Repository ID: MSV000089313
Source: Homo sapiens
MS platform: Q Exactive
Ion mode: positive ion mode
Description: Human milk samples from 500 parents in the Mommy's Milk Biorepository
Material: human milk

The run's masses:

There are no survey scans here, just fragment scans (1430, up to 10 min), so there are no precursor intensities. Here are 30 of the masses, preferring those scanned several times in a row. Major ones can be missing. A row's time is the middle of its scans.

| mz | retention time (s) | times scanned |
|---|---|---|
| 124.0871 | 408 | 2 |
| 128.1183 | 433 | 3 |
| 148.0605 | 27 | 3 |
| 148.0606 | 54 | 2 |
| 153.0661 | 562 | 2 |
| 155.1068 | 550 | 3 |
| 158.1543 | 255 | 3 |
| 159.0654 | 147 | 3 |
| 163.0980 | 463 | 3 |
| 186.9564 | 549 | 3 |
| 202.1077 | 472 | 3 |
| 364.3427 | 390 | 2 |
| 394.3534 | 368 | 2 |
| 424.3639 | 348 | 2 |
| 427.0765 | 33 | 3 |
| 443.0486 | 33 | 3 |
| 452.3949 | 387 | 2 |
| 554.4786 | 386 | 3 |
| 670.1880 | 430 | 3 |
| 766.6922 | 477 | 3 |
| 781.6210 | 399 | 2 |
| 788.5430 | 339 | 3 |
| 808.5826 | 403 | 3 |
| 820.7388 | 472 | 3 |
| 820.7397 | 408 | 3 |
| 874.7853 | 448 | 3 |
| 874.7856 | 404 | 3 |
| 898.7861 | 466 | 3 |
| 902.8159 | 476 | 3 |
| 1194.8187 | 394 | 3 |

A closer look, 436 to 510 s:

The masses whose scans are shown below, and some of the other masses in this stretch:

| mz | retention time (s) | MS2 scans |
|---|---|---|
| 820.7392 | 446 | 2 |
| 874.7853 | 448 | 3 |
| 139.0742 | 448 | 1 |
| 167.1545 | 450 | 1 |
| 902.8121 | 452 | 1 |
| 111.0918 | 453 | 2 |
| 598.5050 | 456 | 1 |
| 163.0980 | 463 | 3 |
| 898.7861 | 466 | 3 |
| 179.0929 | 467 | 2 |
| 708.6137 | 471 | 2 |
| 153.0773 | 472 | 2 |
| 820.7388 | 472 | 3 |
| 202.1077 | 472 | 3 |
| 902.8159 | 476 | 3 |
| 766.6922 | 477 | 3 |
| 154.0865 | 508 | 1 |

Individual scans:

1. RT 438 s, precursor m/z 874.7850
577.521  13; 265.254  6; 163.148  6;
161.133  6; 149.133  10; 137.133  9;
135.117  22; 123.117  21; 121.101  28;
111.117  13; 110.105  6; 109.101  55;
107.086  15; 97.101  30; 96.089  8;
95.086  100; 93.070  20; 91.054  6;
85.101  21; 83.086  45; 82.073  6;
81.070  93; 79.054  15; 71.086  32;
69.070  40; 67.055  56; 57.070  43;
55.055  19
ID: Tentative composition C55H104NO6+.
Peak formulas, by exact mass: 55.055: C4H7+; 57.070: C4H9+; 67.055: C5H7+; 69.070: C5H9+; 71.086: C5H11+; 79.054: C6H7+; 81.070: C6H9+; 83.086: C6H11+; 85.101: C6H13+; 91.054: C7H7+; 93.070: C7H9+; 95.086: C7H11+; 97.101: C7H13+; 107.086: C8H11+; 109.101: C8H13+; 111.117: C8H15+; 121.101: C9H13+; 123.117: C9H15+; 135.117: C10H15+; 137.133: C10H17+; 149.133: C11H17+; 161.133: C12H17+; 163.148: C12H19+; 265.254: C18H33O+; 577.521: C37H69O4+

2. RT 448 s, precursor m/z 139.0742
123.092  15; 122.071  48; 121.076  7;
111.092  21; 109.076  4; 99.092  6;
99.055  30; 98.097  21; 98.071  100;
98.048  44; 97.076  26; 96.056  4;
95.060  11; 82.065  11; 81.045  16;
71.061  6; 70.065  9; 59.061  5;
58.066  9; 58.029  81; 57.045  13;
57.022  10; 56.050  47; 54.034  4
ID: By mass alone: 122.071 C6H8N3+, 99.055 C4H7N2O+, 98.071 C4H8N3+, 97.076 C5H9N2+, 95.060 C5H7N2+, 82.065 C5H8N+, 81.045 C4H5N2+, 71.061 C3H7N2+, 70.065 C4H8N+, 58.066 C3H8N+.

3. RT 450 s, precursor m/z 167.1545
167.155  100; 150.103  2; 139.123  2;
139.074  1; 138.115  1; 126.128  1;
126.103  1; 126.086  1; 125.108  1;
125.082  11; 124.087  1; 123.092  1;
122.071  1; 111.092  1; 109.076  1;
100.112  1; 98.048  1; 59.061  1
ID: The ion is C10H19N2+. Another ion of the same compound would help confirm this.

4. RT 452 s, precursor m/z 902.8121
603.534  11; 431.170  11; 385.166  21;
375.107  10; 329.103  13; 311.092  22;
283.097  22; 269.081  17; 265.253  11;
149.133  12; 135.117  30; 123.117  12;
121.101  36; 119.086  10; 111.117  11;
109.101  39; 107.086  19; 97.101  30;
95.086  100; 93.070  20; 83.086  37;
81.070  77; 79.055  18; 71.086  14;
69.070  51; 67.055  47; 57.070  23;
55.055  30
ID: By mass alone: 149.133 C11H17+, 135.117 C10H15+, 123.117 C9H15+, 121.101 C9H13+, 119.086 C9H11+, 111.117 C8H15+, 109.101 C8H13+, 107.086 C8H11+, 97.101 C7H13+, 95.086 C7H11+, 93.070 C7H9+, 83.086 C6H11+, 81.070 C6H9+, 79.055 C6H7+, 71.086 C5H11+, 69.070 C5H9+, 67.055 C5H7+.

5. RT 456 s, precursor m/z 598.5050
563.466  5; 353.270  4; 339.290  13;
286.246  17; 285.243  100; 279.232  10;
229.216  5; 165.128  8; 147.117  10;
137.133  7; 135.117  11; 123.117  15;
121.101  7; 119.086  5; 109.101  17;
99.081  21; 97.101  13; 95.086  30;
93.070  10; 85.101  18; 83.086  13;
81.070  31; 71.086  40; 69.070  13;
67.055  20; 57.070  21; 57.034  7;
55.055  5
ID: Tentative composition C35H68NO6+.
Peak formulas, by exact mass: 55.055: C4H7+; 57.034: C3H5O+; 57.070: C4H9+; 67.055: C5H7+; 69.070: C5H9+; 71.086: C5H11+; 81.070: C6H9+; 83.086: C6H11+; 85.101: C6H13+; 93.070: C7H9+; 95.086: C7H11+; 97.101: C7H13+; 99.081: C6H11O+; 109.101: C8H13+; 119.086: C9H11+; 121.101: C9H13+; 123.117: C9H15+; 135.117: C10H15+; 137.133: C10H17+; 147.117: C11H15+; 165.128: C11H17O+; 229.216: C14H29O2+; 279.232: C18H31O2+; 285.243: C17H33O3+; 339.290: C21H39O3+; 353.270: C21H37O4+

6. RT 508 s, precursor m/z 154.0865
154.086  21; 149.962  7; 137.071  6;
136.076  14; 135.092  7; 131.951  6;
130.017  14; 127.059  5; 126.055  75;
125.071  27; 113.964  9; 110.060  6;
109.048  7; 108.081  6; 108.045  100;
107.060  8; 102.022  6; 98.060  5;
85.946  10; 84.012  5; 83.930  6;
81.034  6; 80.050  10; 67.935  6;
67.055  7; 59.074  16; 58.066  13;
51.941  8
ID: Tentative composition C8H12NO2+. Another ion of the same compound would help confirm this. Estimated probability 0.80.
Peak formulas, by exact mass: 58.066: C3H8N+; 67.055: C5H7+; 80.050: C5H6N+; 81.034: C5H5O+; 98.060: C5H8NO+; 108.045: C6H6NO+; 108.081: C7H10N+; 110.060: C6H8NO+; 126.055: C6H8NO2+; 136.076: C8H10NO+; 154.086: precursor

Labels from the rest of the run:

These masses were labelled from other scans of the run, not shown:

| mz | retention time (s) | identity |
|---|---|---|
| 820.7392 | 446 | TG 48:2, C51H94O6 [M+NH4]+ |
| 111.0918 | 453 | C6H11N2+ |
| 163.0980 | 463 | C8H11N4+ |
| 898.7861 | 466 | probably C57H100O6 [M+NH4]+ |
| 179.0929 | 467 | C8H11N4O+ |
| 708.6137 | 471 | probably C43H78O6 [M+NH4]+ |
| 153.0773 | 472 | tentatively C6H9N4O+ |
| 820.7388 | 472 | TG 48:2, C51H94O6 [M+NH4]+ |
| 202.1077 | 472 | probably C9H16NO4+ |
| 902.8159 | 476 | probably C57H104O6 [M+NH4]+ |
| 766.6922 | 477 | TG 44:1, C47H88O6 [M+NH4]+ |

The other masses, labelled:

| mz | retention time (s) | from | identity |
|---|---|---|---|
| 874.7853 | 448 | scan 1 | tentatively C55H104NO6+ |
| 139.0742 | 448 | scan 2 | unknown |
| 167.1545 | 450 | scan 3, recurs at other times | probably C10H19N2+ (perhaps background, or a peak's tail) |
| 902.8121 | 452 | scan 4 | unknown |
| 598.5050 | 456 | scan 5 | tentatively C35H68NO6+ |
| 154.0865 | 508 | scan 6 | tentatively C8H12NO2+ |